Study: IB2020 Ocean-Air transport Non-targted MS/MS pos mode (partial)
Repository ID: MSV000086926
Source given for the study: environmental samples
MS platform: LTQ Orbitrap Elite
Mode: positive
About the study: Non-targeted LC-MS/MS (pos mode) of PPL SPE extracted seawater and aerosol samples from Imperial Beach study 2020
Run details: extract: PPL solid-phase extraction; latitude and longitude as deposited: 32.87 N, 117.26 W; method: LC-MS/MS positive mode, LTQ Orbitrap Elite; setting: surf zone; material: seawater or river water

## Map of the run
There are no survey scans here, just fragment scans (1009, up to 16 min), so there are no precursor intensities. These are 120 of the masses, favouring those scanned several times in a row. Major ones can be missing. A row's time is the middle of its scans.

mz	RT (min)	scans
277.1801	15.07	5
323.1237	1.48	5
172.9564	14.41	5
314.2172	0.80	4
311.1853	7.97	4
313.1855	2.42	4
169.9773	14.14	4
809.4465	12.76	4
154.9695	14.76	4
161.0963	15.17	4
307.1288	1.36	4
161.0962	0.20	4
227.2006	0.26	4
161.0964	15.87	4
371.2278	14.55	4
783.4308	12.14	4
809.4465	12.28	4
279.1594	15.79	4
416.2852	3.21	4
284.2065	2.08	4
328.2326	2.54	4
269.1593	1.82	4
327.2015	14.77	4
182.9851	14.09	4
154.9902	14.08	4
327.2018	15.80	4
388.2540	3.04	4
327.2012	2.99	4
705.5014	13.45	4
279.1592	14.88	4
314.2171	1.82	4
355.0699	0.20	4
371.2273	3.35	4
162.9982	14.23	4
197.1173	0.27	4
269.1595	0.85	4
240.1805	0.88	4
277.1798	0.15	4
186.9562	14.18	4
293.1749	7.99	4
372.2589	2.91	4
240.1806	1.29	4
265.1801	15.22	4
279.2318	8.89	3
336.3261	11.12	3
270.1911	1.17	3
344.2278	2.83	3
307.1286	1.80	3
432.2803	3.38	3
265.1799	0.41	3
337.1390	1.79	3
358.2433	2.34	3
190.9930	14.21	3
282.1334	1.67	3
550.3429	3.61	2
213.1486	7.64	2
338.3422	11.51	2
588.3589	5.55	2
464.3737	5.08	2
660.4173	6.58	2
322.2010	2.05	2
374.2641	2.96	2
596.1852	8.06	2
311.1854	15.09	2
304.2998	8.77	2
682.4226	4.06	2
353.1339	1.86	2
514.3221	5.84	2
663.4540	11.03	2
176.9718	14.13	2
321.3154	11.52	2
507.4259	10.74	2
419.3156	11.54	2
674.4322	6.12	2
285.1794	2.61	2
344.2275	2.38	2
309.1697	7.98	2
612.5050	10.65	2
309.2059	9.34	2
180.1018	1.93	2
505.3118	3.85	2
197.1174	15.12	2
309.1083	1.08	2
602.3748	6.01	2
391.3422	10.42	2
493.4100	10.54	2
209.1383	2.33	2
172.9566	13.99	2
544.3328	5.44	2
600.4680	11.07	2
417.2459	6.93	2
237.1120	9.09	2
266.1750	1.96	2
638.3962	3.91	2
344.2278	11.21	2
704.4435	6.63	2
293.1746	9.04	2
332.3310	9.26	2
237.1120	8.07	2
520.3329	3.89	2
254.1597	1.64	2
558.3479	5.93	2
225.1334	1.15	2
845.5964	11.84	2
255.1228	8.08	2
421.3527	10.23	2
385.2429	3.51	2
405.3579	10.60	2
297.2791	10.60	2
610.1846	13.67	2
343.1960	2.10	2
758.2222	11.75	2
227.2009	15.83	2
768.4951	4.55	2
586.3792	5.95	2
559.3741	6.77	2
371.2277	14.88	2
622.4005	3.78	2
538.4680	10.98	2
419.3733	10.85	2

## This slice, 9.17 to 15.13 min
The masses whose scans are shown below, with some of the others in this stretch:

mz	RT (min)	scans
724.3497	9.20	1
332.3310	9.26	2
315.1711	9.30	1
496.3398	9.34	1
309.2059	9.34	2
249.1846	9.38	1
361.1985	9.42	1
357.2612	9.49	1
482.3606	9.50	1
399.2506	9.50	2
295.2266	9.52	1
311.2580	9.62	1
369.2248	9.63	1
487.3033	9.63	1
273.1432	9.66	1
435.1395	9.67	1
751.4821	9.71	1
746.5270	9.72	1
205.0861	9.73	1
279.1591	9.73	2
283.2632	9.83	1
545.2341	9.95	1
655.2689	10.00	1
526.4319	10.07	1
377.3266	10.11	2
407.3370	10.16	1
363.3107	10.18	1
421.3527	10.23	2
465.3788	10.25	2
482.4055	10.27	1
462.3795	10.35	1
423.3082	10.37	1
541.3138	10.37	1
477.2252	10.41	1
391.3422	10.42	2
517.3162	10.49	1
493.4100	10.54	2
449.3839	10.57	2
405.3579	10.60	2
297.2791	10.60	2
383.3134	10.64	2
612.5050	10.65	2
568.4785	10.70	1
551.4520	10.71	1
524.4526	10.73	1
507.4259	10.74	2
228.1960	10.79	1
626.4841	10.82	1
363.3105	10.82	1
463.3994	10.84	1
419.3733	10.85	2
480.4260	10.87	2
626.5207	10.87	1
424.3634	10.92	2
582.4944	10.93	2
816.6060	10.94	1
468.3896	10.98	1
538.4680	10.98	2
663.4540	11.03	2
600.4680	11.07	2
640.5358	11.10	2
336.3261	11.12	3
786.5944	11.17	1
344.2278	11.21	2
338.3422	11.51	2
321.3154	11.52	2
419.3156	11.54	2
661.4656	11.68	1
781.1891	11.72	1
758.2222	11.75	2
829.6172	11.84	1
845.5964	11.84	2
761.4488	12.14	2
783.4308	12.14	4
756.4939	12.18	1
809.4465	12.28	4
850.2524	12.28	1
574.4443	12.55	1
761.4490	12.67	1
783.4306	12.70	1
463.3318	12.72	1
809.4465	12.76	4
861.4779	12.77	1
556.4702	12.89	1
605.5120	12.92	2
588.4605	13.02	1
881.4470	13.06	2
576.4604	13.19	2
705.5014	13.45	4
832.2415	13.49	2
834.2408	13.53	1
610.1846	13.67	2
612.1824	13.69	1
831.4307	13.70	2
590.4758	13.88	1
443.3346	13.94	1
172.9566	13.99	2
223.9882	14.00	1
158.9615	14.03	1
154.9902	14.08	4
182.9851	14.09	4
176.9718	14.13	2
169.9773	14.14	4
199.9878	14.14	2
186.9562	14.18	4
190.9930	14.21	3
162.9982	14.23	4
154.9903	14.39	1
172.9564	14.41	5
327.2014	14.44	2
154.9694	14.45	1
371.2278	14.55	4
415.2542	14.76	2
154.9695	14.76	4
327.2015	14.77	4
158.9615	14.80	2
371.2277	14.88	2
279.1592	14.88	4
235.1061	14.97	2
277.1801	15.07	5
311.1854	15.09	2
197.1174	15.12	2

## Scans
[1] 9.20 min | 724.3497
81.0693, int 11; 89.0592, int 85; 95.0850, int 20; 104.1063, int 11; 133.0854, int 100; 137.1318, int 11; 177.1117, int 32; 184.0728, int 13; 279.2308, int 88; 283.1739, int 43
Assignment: Ranked ion formulas (unconfirmed): C31H54N3O16+, score 0.74; C29H59NO17P+, score 0.20. If right, neutral C31H53N3O16, [M+H]+. If C31H54N3O16+: fragment formulas: 283.1739 C12H27O7+, 279.2308 C18H31O2+, 177.1117 C8H17O4+, 137.1318 C10H17+, 104.1063 C5H14NO+, 95.0850 C7H11+, 89.0592 C4H9O2+, 81.0693 C6H9+.

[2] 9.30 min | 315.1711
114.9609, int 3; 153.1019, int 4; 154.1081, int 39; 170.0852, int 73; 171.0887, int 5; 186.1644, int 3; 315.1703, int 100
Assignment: Fragments with one fitting formula: 154.1081 C6H12N5+, 153.1019 C8H13N2O+.

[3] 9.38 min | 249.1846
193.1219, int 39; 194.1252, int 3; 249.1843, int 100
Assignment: [M+H]+ of C16H24O2, probably 3',5'-Bis(tert-butyl)-4'-hydroxyacetophenone, CC(=O)c1cc(C(C)(C)C)c(O)c(C(C)(C)C)c1.
Peaks: m/z 249.1843 C16H25O2+ (precursor) | m/z 193.1219 C12H17O2+
Structure candidates for C16H24O2 [M+H]+, most likely first: 3',5'-Bis(tert-butyl)-4'-hydroxyacetophenone, CC(=O)c1cc(C(C)(C)C)c(O)c(C(C)(C)C)c1 (0.86) | 1-(3,5-dibutyl-4-hydroxyphenyl)ethanone, CCCCc1cc(C(C)=O)cc(CCCC)c1O (0.04) | not listed (0.10)

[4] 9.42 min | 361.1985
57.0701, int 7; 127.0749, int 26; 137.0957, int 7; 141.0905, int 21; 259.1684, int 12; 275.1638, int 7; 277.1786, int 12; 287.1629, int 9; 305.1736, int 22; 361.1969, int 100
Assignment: Ion formula probably C19H30NaO5+.
Peaks: m/z 361.1969 C19H30NaO5+ (precursor) | m/z 305.1736 C18H25O4+ | m/z 287.1629 C18H23O3+ | m/z 277.1786 C17H25O3+ | m/z 275.1638 C17H23O3+ | m/z 259.1684 C17H23O2+ | m/z 141.0905 C8H13O2+ | m/z 137.0957 C9H13O+ | m/z 127.0749 C7H11O2+ | m/z 57.0701 C4H9+

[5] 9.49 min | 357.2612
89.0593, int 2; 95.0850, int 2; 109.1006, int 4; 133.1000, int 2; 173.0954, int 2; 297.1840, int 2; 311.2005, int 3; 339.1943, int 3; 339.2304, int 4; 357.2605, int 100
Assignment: Ion formula probably C18H38NaO5+. Another ion of the same compound would help confirm this.

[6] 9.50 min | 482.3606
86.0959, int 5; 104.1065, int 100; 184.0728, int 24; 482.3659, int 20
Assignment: Probably LPC O-16:0, C24H52NO6P, as [M+H]+.
Peaks: m/z 184.0728 C5H15NO4P+ | m/z 104.1065 C5H14NO+ | m/z 86.0959 C5H12N+

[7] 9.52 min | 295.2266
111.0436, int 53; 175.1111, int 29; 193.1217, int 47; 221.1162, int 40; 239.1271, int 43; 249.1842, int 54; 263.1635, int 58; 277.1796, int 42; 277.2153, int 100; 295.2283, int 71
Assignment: Losses from the precursor: H2O to 277.2153, C2H6O to 249.1842. Fragments with one fitting formula: 111.0436 C6H7O2+.

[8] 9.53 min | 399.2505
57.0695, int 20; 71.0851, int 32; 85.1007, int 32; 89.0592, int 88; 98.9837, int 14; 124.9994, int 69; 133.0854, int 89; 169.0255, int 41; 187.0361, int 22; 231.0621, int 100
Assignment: Tentatively 2-[2-(2-dodecoxyethoxy)ethoxy]ethyl dihydrogen phosphate, CCCCCCCCCCCCOCCOCCOCCOP(=O)(O)O or a related isomer (C18H39O7P, [M+H]+). Class: Organic phosphoric acids and derivatives.
Peaks: m/z 231.0621 C6H16O7P+ | m/z 187.0361 C4H12O6P+ | m/z 169.0255 C4H10O5P+ | m/z 124.9994 C2H6O4P+ | m/z 98.9837 H4O4P+ | m/z 89.0592 C4H9O2+ | m/z 85.1007 C6H13+ | m/z 71.0851 C5H11+ | m/z 57.0695 C4H9+
Structure candidates for C18H39O7P [M+H]+, most likely first: 2-[2-(2-dodecoxyethoxy)ethoxy]ethyl dihydrogen phosphate, CCCCCCCCCCCCOCCOCCOCCOP(=O)(O)O (0.39) | not listed (0.61)

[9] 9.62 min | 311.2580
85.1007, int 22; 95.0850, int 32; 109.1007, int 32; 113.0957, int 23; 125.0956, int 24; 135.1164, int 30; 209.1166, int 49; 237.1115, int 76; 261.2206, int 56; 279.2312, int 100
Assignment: Tentatively the lipid FA 18:2;O methyl ester (C19H34O3, [M+H]+).
Peaks: m/z 279.2312 C18H31O2+ | m/z 261.2206 C18H29O+ | m/z 135.1164 C10H15+ | m/z 125.0956 C8H13O+ | m/z 113.0957 C7H13O+ | m/z 109.1007 C8H13+ | m/z 95.0850 C7H11+ | m/z 85.1007 C6H13+

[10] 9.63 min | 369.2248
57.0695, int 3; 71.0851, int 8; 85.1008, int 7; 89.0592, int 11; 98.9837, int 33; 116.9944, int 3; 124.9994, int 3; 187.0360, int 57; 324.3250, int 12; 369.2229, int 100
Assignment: Ranked ion formulas (unconfirmed): C18H34NaO6+, score 0.09. Fragments with one fitting formula: 89.0592 C4H9O2+, 85.1008 C6H13+, 71.0851 C5H11+, 57.0695 C4H9+. Often a marker: 89.0592 (polyethylene glycol unit); isomers are possible.

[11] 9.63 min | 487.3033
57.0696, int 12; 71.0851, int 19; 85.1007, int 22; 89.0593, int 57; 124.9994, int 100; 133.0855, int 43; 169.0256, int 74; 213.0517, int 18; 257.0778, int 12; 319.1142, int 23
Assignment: Tentatively CCCCCCCCCCCCOCCOCCOCCOCCOCCOP(=O)(O)O or a related isomer (C22H47O9P, [M+H]+). Class: Organic phosphoric acids and derivatives.
Peaks: m/z 319.1142 C10H24O9P+ | m/z 257.0778 C8H18O7P+ | m/z 213.0517 C6H14O6P+ | m/z 169.0256 C4H10O5P+ | m/z 124.9994 C2H6O4P+ | m/z 89.0593 C4H9O2+ | m/z 85.1007 C6H13+ | m/z 71.0851 C5H11+ | m/z 57.0696 C4H9+

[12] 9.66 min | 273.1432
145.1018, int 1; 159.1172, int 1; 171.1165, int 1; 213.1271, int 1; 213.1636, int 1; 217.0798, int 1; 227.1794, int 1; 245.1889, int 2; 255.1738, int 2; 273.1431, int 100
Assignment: Losses from the precursor: C4H8 to 217.0798. Fragments with one fitting formula: 171.1165 C13H15+.

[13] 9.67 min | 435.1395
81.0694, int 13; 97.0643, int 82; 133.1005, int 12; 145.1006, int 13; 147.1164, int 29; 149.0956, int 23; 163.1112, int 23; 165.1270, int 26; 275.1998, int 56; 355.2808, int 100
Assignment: Fragments with one fitting formula: 165.1270 C11H17O+, 163.1112 C11H15O+, 149.0956 C10H13O+, 147.1164 C11H15+, 145.1006 C11H13+, 97.0643 C6H9O+, 81.0694 C6H9+.

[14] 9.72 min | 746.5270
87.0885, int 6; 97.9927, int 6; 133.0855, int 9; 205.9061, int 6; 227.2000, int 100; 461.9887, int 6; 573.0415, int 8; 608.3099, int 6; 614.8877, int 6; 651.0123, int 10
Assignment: Ion formula probably C36H76NO14+.
Peaks: m/z 227.2000 C14H27O2+

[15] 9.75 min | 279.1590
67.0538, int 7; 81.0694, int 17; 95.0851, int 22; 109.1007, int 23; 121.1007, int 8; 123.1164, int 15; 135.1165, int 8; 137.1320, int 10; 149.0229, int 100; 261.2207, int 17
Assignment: Likely formula C16H22O4 ([M+H]+, ion C16H23O4+). This scan alone may not settle the call.
Peaks: m/z 149.0229 C8H5O3+ | m/z 137.1320 C10H17+ | m/z 135.1165 C10H15+ | m/z 123.1164 C9H15+ | m/z 121.1007 C9H13+ | m/z 109.1007 C8H13+ | m/z 95.0851 C7H11+ | m/z 81.0694 C6H9+ | m/z 67.0538 C5H7+

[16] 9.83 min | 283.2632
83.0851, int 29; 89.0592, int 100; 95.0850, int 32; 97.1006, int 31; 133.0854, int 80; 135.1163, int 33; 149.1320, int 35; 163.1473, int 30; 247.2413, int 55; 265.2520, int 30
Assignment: Likely formula C18H34O2 ([M+H]+, ion C18H35O2+).
Peaks: m/z 265.2520 C18H33O+ | m/z 247.2413 C18H31+ | m/z 149.1320 C11H17+ | m/z 135.1163 C10H15+ | m/z 97.1006 C7H13+ | m/z 95.0850 C7H11+ | m/z 83.0851 C6H11+

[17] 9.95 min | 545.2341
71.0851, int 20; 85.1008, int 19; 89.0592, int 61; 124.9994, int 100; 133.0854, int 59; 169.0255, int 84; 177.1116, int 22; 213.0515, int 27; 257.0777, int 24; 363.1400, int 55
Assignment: Ranked ion formulas (unconfirmed): C27H38NaO10+, score 0.11. Fragments with one fitting formula: 89.0592 C4H9O2+, 85.1008 C6H13+, 71.0851 C5H11+. Often a marker: 89.0592 (polyethylene glycol unit); isomers are possible.

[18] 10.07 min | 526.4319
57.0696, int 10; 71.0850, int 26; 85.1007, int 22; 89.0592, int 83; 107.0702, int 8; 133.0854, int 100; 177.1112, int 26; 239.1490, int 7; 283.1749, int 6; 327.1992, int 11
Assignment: Tentatively CCCCCCCCCCCCCOCCOCCOCCOCCOCCOCCOCCO or a related isomer (C27H56O8, [M+NH4]+). Class: Organooxygen compounds.
Peaks: m/z 327.1992 C14H31O8+ | m/z 283.1749 C12H27O7+ | m/z 107.0702 C4H11O3+ | m/z 85.1007 C6H13+ | m/z 71.0850 C5H11+ | m/z 57.0696 C4H9+
Structure candidates for C27H56O8 [M+NH4]+, most likely first: CCCCCCCCCCCCCOCCOCCOCCOCCOCCOCCOCCO (0.40) | CC(C)CCCCCCCCCCOCCOCCOCCOCCOCCOCCOCCO (0.04) | not listed (0.56)

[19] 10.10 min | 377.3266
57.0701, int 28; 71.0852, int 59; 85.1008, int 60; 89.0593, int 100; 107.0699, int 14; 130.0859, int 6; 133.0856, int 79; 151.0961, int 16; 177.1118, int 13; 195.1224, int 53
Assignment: Tentatively 2-[2-[2-(2-tridecoxyethoxy)ethoxy]ethoxy]ethanol, CCCCCCCCCCCCCOCCOCCOCCOCCO or a related isomer (C21H44O5, [M+H]+). Class: Organooxygen compounds.
Peaks: m/z 195.1224 C8H19O5+ | m/z 151.0961 C6H15O4+ | m/z 107.0699 C4H11O3+ | m/z 85.1008 C6H13+ | m/z 71.0852 C5H11+ | m/z 57.0701 C4H9+

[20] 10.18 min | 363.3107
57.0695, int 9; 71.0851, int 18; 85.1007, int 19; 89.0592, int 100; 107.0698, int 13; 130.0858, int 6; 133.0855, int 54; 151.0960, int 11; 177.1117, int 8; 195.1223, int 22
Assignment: Tentatively 3,6,9,12-Tetraoxatetracosan-1-ol, CCCCCCCCCCCCOCCOCCOCCOCCO or a related isomer (C20H42O5, [M+H]+). Class: Organooxygen compounds.
Peaks: m/z 195.1223 C8H19O5+ | m/z 151.0960 C6H15O4+ | m/z 107.0698 C4H11O3+ | m/z 85.1007 C6H13+ | m/z 71.0851 C5H11+ | m/z 57.0695 C4H9+

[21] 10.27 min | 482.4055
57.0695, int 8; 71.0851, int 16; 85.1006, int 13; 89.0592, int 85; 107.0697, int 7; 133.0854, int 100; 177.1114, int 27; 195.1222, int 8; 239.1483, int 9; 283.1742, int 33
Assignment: Likely formula C25H52O7 ([M+NH4]+, ion C25H56NO7+).
Peaks: m/z 283.1742 C12H27O7+ | m/z 239.1483 C10H23O6+ | m/z 195.1222 C8H19O5+ | m/z 107.0697 C4H11O3+ | m/z 85.1006 C6H13+ | m/z 71.0851 C5H11+ | m/z 57.0695 C4H9+
Structure candidates for C25H52O7 [M+NH4]+, most likely first: CCCCCCCCCCCCCOCCOCCOCCOCCOCCOCCO (0.27) | CCCCCCCCCCCC(C)OCCOCCOCCOCCOCCOCCO (in silico) (0.08) | not listed (0.65)

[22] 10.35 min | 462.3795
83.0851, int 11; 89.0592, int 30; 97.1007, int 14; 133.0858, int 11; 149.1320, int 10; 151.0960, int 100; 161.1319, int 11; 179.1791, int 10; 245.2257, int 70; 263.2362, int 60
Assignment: Ranked ion formulas (unconfirmed): C25H52NO6+, score 0.52. If right, neutral C25H48O6, [M+NH4]+. If C25H52NO6+: assigned ions: 245.2257 C18H29+, 179.1791 C13H23+, 161.1319 C12H17+, 151.0960 C6H15O4+, 149.1320 C11H17+, 97.1007 C7H13+, 83.0851 C6H11+.

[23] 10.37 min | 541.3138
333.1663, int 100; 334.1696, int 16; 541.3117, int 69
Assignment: Ion formula probably C30H46NaO7+.
Peaks: m/z 541.3117 C30H46NaO7+ (precursor) | m/z 333.1663 C17H26NaO5+

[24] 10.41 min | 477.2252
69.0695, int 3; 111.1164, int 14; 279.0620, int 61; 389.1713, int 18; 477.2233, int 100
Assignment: Tentatively CC(C)C(=O)OCC(C)(C)C(OC(=O)c1ccccc1C(=O)OCc1ccccc1)C(C)C or a related isomer (C27H34O6, [M+Na]+).
Peaks: m/z 477.2233 C27H34NaO6+ (precursor) | m/z 389.1713 C23H26NaO4+ | m/z 279.0620 C15H12NaO4+ | m/z 111.1164 C8H15+ | m/z 69.0695 C5H9+

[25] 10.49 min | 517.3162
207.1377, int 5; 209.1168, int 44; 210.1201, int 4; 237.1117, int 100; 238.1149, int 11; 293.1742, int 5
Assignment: Likely formula C30H44O7 ([M+H]+, ion C30H45O7+).
Peaks: m/z 293.1742 C17H25O4+ | m/z 237.1117 C13H17O4+ | m/z 209.1168 C12H17O3+ | m/z 207.1377 C13H19O2+

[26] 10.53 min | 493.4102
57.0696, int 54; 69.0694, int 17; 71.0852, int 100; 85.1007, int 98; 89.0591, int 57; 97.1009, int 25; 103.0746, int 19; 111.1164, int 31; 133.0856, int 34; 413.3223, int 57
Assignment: Ion formula probably C27H57O7+.
Peaks: m/z 111.1164 C8H15+ | m/z 103.0746 C5H11O2+ | m/z 97.1009 C7H13+ | m/z 85.1007 C6H13+ | m/z 71.0852 C5H11+ | m/z 69.0694 C5H9+ | m/z 57.0696 C4H9+

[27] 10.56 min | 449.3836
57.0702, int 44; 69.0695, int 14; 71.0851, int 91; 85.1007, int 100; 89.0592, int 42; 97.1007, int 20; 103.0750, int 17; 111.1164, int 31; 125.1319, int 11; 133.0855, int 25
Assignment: Ion formula probably C25H53O6+.
Peaks: m/z 125.1319 C9H17+ | m/z 111.1164 C8H15+ | m/z 103.0750 C5H11O2+ | m/z 97.1007 C7H13+ | m/z 85.1007 C6H13+ | m/z 71.0851 C5H11+ | m/z 69.0695 C5H9+ | m/z 57.0702 C4H9+
Structure candidates for C25H52O6 [M+H]+, most likely first: CCCCCCCCCCCCCOCC(C)OCC(C)OCCOCCOCCO (0.10) | CCCCCCCCCCCCOCC(C)OCC(C)OCC(C)OCCOCCO (0.06) | not listed (0.84)

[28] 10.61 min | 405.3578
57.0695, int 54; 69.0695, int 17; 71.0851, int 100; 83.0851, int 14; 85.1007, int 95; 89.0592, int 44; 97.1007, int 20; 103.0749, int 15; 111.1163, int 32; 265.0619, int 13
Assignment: Likely formula C23H48O5 ([M+H]+, ion C23H49O5+).
Peaks: m/z 111.1163 C8H15+ | m/z 103.0749 C5H11O2+ | m/z 97.1007 C7H13+ | m/z 85.1007 C6H13+ | m/z 83.0851 C6H11+ | m/z 71.0851 C5H11+ | m/z 69.0695 C5H9+ | m/z 57.0695 C4H9+

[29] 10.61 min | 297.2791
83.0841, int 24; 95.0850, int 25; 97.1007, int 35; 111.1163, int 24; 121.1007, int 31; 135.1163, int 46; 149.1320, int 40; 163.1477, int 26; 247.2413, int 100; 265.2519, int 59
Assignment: Likely formula C19H36O2 ([M+H]+, ion C19H37O2+). Class: Fatty Acyls.
Peaks: m/z 265.2519 C18H33O+ | m/z 247.2413 C18H31+ | m/z 163.1477 C12H19+ | m/z 149.1320 C11H17+ | m/z 135.1163 C10H15+ | m/z 121.1007 C9H13+ | m/z 111.1163 C8H15+ | m/z 97.1007 C7H13+ | m/z 95.0850 C7H11+

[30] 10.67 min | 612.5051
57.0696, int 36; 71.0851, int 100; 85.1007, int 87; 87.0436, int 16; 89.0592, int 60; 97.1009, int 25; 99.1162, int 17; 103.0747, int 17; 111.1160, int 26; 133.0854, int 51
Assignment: Likely formula C32H66O9 ([M+NH4]+, ion C32H70NO9+).
Peaks: m/z 111.1160 C8H15+ | m/z 103.0747 C5H11O2+ | m/z 99.1162 C7H15+ | m/z 97.1009 C7H13+ | m/z 87.0436 C4H7O2+ | m/z 85.1007 C6H13+ | m/z 71.0851 C5H11+ | m/z 57.0696 C4H9+
Structure candidates for C32H66O9 [M+NH4]+, most likely first: CCCCCCCCCCCCCOCC(C)OCC(C)OCC(C)OCCOCCOCCOCCOCCO (0.16) | CCCCCCCCCCCCCOCCOCCOCCOCCOCCOCCOCCOCCOC(C)C (0.10) | CCCCCCCCCCCCCCCCOCCOCCOCCOCCOCCOCCOCCOCCO (0.06) | not listed (0.68)

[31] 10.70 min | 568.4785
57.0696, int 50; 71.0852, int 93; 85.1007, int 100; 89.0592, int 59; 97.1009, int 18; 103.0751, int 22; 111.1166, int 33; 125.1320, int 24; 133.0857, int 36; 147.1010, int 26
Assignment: Likely formula C30H62O8 ([M+NH4]+, ion C30H66NO8+).
Peaks: m/z 147.1010 C7H15O3+ | m/z 125.1320 C9H17+ | m/z 111.1166 C8H15+ | m/z 103.0751 C5H11O2+ | m/z 97.1009 C7H13+ | m/z 85.1007 C6H13+ | m/z 71.0852 C5H11+ | m/z 57.0696 C4H9+
Structure candidates for C30H62O8 [M+NH4]+, most likely first: CCCCCCCCCCCCCOCC(C)OCC(C)OCC(C)OCCOCCOCCOCCO (0.20) | CCCCCCCCCCCCCOCCOCCOCCOCCOCCOCCOCCOC(C)C (0.05) | not listed (0.75)

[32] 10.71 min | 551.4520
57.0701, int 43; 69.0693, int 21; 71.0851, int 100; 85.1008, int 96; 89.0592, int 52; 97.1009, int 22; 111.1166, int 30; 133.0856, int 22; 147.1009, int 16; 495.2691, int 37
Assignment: Comes out with scan 31, and the two masses fit one molecule, C30H62O8, as [M+NH4]+ there and [M+H]+ here. The ion is then C30H63O8+.
Peaks: m/z 147.1009 C7H15O3+ | m/z 111.1166 C8H15+ | m/z 97.1009 C7H13+ | m/z 85.1008 C6H13+ | m/z 71.0851 C5H11+ | m/z 69.0693 C5H9+ | m/z 57.0701 C4H9+
Structure candidates for C30H62O8 [M+H]+, most likely first: CCCCCCCCCCCCCOCC(C)OCC(C)OCC(C)OCCOCCOCCOCCO (0.24) | CCCCCCCCCCCCOCC(C)OCC(C)OCC(C)OCC(C)OCCOCCOCCO (0.14) | CCCCCCCCCCCCCCOCC(C)OCC(C)OCCOCCOCCOCCOCCO (0.09) | CCCCCCCCCCCCCCCOCC(C)OCCOCCOCCOCCOCCOCCO (0.05) | CCCCCCCCCCCCCCCCOCCOCCOCCOCCOCCOCCOCCO (0.05) | not listed (0.43)

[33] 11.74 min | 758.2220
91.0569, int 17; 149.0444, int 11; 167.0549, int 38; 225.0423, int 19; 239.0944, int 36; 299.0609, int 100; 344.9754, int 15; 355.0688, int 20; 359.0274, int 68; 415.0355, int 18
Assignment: Reads as siloxane background ion.

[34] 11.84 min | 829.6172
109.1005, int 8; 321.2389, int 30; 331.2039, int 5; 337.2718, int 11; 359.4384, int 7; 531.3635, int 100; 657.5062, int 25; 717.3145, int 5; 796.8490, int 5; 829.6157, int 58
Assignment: Ion formula probably C48H86NaO9+.
Peaks: m/z 829.6157 C48H86NaO9+ (precursor) | m/z 531.3635 C30H52NaO6+ | m/z 337.2718 C21H37O3+ | m/z 331.2039 C24H27O+ | m/z 321.2389 C18H34NaO3+ | m/z 109.1005 C8H13+

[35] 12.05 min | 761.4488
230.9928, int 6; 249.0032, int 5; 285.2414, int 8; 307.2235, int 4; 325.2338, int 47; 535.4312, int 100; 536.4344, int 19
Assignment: Tentatively the lipid SQDG 28:0 (C37H70O12S, [M+Na]+).
Peaks: m/z 535.4312 C31H60NaO5+ | m/z 325.2338 C17H34NaO4+ | m/z 307.2235 C17H32NaO3+ | m/z 285.2414 C17H33O3+ | m/z 249.0032 C6H10NaO7S+ | m/z 230.9928 C6H8NaO6S+

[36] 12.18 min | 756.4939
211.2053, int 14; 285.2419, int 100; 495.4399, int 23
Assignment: Elutes with scan 35, and together they fit one molecule, C37H70O12S, as [M+Na]+ there and [M+NH4]+ here. SQDG 14:0_14:0, C37H70O12S, [M+NH4]+; sulfoquinovosyldiacylglycerol by its class-specific fragments.
Peaks: m/z 495.4399 C31H59O4+ | m/z 285.2419 C17H33O3+ | m/z 211.2053 C14H27O+

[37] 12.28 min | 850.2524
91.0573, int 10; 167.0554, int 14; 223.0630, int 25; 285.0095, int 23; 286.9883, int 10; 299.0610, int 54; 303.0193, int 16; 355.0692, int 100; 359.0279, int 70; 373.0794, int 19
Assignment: Reads as siloxane background ion.

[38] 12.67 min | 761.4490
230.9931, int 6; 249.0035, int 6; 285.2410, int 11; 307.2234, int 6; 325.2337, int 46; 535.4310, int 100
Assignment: Tentatively the lipid SQDG 28:0 (C37H70O12S, [M+Na]+).
Peaks: m/z 535.4310 C31H60NaO5+ | m/z 325.2337 C17H34NaO4+ | m/z 307.2234 C17H32NaO3+ | m/z 285.2410 C17H33O3+ | m/z 249.0035 C6H10NaO7S+ | m/z 230.9931 C6H8NaO6S+

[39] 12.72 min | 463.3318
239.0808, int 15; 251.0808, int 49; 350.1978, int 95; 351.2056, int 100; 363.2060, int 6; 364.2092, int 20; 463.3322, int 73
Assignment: Tentatively 1,4-bis(octylamino)anthracene-9,10-dione, CCCCCCCCNc1ccc(NCCCCCCCC)c2c1C(=O)c1ccccc1C2=O or a related isomer (C30H42N2O2, [M+H]+). Class: Anthracenes.
Peaks: m/z 463.3322 C30H43N2O2+ (precursor) | m/z 363.2060 C23H27N2O2+ | m/z 351.2056 C22H27N2O2+ | m/z 350.1978 C22H26N2O2+• | m/z 251.0808 C15H11N2O2+ | m/z 239.0808 C14H11N2O2+
Structure candidates for C30H42N2O2 [M+H]+, most likely first: 1,4-bis(octylamino)anthracene-9,10-dione, CCCCCCCCNc1ccc(NCCCCCCCC)c2c1C(=O)c1ccccc1C2=O (0.26) | 1,4-bis(2-ethylhexylamino)anthracene-9,10-dione, CCCCC(CC)CNc1ccc(NCC(CC)CCCC)c2c1C(=O)c1ccccc1C2=O (0.26) | not listed (0.48)

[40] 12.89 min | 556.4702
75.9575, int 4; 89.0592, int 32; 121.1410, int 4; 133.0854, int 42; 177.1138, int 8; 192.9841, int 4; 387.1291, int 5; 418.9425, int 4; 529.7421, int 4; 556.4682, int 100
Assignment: Fragments with one fitting formula: 89.0592 C4H9O2+. Often a marker: 89.0592 (polyethylene glycol unit); isomers are possible.

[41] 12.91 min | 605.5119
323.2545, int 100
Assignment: Ion formula probably C36H70NaO5+.
Peaks: m/z 323.2545 C18H36NaO3+

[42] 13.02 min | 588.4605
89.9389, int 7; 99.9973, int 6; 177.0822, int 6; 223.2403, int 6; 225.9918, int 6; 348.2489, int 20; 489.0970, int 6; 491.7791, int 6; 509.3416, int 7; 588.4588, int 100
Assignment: Composition C34H63NNaO5+; not identified further. This scan alone may not settle the call.

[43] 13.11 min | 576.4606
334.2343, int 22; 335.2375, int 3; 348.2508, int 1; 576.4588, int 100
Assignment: Likely formula C33H63NO5 ([M+Na]+, ion C33H63NNaO5+). Class: Carboxylic acids and derivatives.
Peaks: m/z 576.4588 C33H63NNaO5+ (precursor) | m/z 334.2343 C18H33NNaO3+
Structure candidates for C33H63NO5 [M+Na]+, most likely first: Topostin B-553, CCCCCCCCCCCCCC(CC(=O)NCC(=O)O)OC(=O)CCCCCCCCCCCC(C)C (0.29) | NAGly 15:0/16:0, CCCCCCCCCCCCCCC(=O)OC(CCCCCCCC)CCCCCCC(=O)NCC(=O)O (0.26) | CC(C)CCCCCCCCCCCC(=O)OC(CCCCCCCCCCC(C)C)CC(=O)NCC(=O)O (0.08) | CC(C)CCCCCCCCCCCC(CC(=O)NCC(=O)O)OC(=O)CCCCCCCCCCC(C)C (0.05) | not listed (0.32)

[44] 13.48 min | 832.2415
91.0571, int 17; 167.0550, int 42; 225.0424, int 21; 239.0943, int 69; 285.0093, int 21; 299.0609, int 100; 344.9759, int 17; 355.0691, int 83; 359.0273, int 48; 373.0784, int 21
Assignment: Reads as siloxane background ion.

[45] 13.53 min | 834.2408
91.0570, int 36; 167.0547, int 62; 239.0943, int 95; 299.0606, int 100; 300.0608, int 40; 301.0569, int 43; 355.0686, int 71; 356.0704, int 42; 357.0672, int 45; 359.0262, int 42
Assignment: No confident match or formula.

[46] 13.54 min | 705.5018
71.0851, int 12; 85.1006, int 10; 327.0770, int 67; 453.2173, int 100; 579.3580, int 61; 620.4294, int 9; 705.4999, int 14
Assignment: Ion formula probably C45H70O4P+.
Peaks: m/z 705.4999 C45H70O4P+ (precursor) | m/z 579.3580 C36H52O4P+ | m/z 453.2173 C27H34O4P+ | m/z 327.0770 C18H16O4P+ | m/z 85.1006 C6H13+ | m/z 71.0851 C5H11+
Structure candidates for C45H69O4P [M+H]+, most likely first: tris(2-nonylphenyl) phosphate, CCCCCCCCCc1ccccc1OP(=O)(Oc1ccccc1CCCCCCCCC)Oc1ccccc1CCCCCCCCC (0.09) | tris[2-(7-methyloctyl)phenyl] phosphate, CC(C)CCCCCCc1ccccc1OP(=O)(Oc1ccccc1CCCCCCC(C)C)Oc1ccccc1CCCCCCC(C)C (0.07) | tris(4-nonylphenyl) phosphate, CCCCCCCCCc1ccc(OP(=O)(Oc2ccc(CCCCCCCCC)cc2)Oc2ccc(CCCCCCCCC)cc2)cc1 (0.07) | CCCCCCC(C)(C)c1ccc(OP(=O)(Oc2ccc(C(C)(C)CCCCCC)cc2)Oc2ccc(C(C)(C)CCCCCC)cc2)cc1 (in silico) (0.04) | not listed (0.73)

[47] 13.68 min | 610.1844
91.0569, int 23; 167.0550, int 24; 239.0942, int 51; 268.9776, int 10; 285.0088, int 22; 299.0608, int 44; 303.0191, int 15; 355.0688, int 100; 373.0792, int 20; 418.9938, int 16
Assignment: Reads as siloxane background ion.

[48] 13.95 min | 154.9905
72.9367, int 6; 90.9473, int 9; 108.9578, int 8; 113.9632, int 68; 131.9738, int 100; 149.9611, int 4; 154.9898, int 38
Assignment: Reads as inorganic or metal-containing ion.

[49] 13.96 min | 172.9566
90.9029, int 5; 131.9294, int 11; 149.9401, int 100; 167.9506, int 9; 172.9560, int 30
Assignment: Reads as inorganic or metal-containing ion.

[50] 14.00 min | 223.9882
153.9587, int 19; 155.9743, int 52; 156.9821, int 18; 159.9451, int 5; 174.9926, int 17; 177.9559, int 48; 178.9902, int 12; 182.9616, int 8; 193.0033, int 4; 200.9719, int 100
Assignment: Reads as inorganic or metal-containing ion.

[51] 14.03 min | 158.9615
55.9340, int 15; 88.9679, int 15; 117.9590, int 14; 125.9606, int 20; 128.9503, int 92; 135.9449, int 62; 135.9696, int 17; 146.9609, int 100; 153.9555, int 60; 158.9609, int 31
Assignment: Reads as salt cluster ion.

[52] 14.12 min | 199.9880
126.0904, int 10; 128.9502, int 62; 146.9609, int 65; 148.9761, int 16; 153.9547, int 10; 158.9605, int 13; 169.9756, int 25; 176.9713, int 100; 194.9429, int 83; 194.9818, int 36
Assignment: Reads as inorganic or metal-containing ion.

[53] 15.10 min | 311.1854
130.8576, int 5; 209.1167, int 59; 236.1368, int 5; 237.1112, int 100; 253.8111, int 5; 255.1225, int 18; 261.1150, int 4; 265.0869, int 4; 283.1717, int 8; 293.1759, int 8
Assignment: Ion formula probably C17H27O5+. The call may need more than this one scan.
Peaks: m/z 255.1225 C13H19O5+ | m/z 237.1112 C13H17O4+ | m/z 209.1167 C12H17O3+

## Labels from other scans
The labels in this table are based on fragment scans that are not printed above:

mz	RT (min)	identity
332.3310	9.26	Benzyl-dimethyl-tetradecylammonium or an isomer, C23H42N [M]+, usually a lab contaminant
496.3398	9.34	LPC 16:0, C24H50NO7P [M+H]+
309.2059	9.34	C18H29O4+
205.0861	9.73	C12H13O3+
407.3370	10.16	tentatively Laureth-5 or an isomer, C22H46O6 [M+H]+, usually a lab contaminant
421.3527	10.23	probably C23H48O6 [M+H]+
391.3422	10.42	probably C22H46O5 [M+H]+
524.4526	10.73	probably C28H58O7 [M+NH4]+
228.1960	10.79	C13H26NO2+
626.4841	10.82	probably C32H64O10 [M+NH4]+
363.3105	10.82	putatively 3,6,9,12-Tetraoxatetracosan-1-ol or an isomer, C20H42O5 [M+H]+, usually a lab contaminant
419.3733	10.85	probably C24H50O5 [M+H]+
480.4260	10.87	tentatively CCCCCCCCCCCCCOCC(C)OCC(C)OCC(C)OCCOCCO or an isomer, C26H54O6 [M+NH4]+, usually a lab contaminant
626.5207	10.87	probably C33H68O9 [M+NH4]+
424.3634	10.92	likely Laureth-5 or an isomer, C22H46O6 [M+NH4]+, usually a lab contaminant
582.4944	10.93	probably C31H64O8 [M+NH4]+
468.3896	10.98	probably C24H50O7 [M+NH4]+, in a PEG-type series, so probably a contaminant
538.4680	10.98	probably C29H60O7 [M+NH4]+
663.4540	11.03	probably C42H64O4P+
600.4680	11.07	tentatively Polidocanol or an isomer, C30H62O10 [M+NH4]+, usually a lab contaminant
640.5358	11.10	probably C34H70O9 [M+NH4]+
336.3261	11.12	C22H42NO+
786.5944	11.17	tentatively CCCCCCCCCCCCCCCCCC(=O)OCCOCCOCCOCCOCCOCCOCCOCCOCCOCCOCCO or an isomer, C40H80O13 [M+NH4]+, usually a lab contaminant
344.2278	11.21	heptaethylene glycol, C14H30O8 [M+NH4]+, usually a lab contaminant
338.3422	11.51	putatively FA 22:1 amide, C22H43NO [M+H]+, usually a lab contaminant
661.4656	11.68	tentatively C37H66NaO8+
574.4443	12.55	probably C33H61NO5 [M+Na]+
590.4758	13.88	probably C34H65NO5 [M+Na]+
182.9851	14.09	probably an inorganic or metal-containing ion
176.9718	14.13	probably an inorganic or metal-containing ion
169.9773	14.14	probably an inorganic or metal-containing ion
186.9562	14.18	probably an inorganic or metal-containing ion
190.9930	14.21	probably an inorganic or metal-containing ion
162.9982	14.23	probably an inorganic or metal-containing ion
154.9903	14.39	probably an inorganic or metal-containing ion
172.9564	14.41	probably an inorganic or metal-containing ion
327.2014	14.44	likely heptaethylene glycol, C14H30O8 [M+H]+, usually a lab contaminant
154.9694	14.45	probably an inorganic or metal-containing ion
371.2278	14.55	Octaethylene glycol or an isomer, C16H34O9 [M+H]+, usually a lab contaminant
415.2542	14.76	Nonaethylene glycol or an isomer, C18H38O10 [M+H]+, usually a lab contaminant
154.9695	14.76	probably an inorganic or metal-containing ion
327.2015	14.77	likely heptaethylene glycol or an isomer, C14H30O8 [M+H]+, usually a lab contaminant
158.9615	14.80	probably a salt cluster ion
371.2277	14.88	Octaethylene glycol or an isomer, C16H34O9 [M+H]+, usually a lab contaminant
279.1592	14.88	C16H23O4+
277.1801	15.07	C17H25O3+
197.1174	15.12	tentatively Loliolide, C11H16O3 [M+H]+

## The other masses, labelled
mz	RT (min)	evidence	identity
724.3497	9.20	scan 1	unassigned
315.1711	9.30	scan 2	unassigned
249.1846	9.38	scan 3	likely 3',5'-Bis(tert-butyl)-4'-hydroxyacetophenone, C16H24O2 [M+H]+, usually a lab contaminant
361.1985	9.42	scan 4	tentatively C19H30NaO5+
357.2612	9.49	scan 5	tentatively C18H38NaO5+
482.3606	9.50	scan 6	likely LPC O-16:0, C24H52NO6P [M+H]+
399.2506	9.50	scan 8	tentatively 2-[2-(2-dodecoxyethoxy)ethoxy]ethyl dihydrogen phosphate or an isomer, C18H39O7P [M+H]+, usually a lab contaminant
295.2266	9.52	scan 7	unassigned
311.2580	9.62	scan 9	tentatively FA 18:2;O methyl ester, C19H34O3 [M+H]+
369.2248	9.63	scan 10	unassigned
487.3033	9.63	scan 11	tentatively CCCCCCCCCCCCOCCOCCOCCOCCOCCOP(=O)(O)O or an isomer, C22H47O9P [M+H]+, usually a lab contaminant
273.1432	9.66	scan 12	unassigned
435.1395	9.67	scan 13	unassigned
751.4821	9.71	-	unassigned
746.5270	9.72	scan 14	tentatively C36H76NO14+
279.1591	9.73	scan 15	probably C16H22O4 [M+H]+
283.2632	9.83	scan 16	probably C18H34O2 [M+H]+
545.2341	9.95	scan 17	unassigned
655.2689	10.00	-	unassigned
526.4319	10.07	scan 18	tentatively CCCCCCCCCCCCCOCCOCCOCCOCCOCCOCCOCCO or an isomer, C27H56O8 [M+NH4]+, usually a lab contaminant
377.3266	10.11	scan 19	tentatively 2-[2-[2-(2-tridecoxyethoxy)ethoxy]ethoxy]ethanol or an isomer, C21H44O5 [M+H]+, usually a lab contaminant
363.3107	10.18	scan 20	tentatively 3,6,9,12-Tetraoxatetracosan-1-ol or an isomer, C20H42O5 [M+H]+, usually a lab contaminant
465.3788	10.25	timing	probably [M+H]+ of the molecule that gives 482.4055 (C25H52O7)
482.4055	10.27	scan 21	probably C25H52O7 [M+NH4]+
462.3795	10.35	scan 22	unassigned
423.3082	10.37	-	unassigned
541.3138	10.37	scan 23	tentatively C30H46NaO7+
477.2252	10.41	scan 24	tentatively CC(C)C(=O)OCC(C)(C)C(OC(=O)c1ccccc1C(=O)OCc1ccccc1)C(C)C or an isomer, C27H34O6 [M+Na]+, usually a lab contaminant
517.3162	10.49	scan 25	probably C30H44O7 [M+H]+
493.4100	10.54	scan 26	tentatively C27H57O7+
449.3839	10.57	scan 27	tentatively C25H53O6+
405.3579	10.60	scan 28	probably C23H48O5 [M+H]+
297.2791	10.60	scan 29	probably C19H36O2 [M+H]+
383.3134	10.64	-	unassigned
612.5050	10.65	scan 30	probably C32H66O9 [M+NH4]+
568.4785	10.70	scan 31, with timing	probably [M+NH4]+ of the molecule that gives 551.4520 (C30H62O8)
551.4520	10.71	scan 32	probably C30H62O8 [M+H]+
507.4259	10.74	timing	probably [M+H]+ of the molecule that gives 524.4526 (C28H58O7)
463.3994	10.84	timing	probably [M+H]+ of the molecule that gives 480.4260 (tentatively CCCCCCCCCCCCCOCC(C)OCC(C)OCC(C)OCCOCCO or an isomer), usually a lab contaminant
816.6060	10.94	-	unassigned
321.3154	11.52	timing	probably [M+H-NH3]+ of the molecule that gives 338.3422 (putatively FA 22:1 amide), usually a lab contaminant
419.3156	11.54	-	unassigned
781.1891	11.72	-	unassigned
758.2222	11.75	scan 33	probably a siloxane background ion
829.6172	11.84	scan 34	tentatively C48H86NaO9+
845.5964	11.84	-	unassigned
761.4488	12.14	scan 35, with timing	probably [M+Na]+ of the molecule that gives 756.4939 (SQDG 14:0_14:0)
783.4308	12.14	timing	probably [M+2Na-H]+ of the molecule that gives 756.4939 (SQDG 14:0_14:0)
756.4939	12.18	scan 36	SQDG 14:0_14:0, C37H70O12S [M+NH4]+
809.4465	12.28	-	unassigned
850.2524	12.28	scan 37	probably a siloxane background ion
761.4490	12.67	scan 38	tentatively SQDG 28:0, C37H70O12S [M+Na]+
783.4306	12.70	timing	probably [M+2Na-H]+ of the molecule that gives 761.4490 (tentatively SQDG 28:0)
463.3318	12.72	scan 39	tentatively 1,4-bis(octylamino)anthracene-9,10-dione or an isomer, C30H42N2O2 [M+H]+, usually a lab contaminant
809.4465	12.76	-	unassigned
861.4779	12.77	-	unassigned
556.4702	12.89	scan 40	unassigned
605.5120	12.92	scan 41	tentatively C36H70NaO5+
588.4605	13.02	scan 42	probably C34H63NNaO5+
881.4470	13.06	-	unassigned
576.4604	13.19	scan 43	probably C33H63NO5 [M+Na]+
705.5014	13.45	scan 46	tentatively C45H70O4P+
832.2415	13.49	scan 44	probably a siloxane background ion
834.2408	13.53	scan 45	unassigned
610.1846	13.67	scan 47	probably a siloxane background ion
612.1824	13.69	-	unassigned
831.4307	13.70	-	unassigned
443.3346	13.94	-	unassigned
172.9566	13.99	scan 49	probably an inorganic or metal-containing ion
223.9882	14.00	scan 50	probably an inorganic or metal-containing ion
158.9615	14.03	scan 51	probably a salt cluster ion
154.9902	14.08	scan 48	probably an inorganic or metal-containing ion
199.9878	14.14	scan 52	probably an inorganic or metal-containing ion
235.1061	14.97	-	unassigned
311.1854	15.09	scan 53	tentatively C17H27O5+

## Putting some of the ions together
- At 10.27 min, 2 masses probably come from one molecule, C25H52O7: 482.4055 [M+NH4]+ and 465.3788 [M+H]+.
- At 10.71 min, 2 masses probably come from one molecule, C30H62O8: 551.4520 [M+H]+ and 568.4785 [M+NH4]+.
- At 10.73 min, 2 masses probably come from one molecule, C28H58O7: 524.4526 [M+NH4]+ and 507.4259 [M+H]+.
- At 10.87 min, 2 masses probably come from one molecule, tentatively CCCCCCCCCCCCCOCC(C)OCC(C)OCC(C)OCCOCCO or an isomer (C26H54O6), usually a lab contaminant: 480.4260 [M+NH4]+ and 463.3994 [M+H]+.
- At 11.51 min, 2 masses probably come from one molecule, putatively FA 22:1 amide (C22H43NO), usually a lab contaminant: 338.3422 [M+H]+ and 321.3154 [M+H-NH3]+.
- At 12.18 min, 3 masses probably come from one molecule, SQDG 14:0_14:0 (C37H70O12S): 756.4939 [M+NH4]+, 761.4488 [M+Na]+ and 783.4308 [M+2Na-H]+.
- At 12.67 min, 2 masses probably come from one molecule, tentatively SQDG 28:0 (C37H70O12S): 761.4490 [M+Na]+ and 783.4306 [M+2Na-H]+.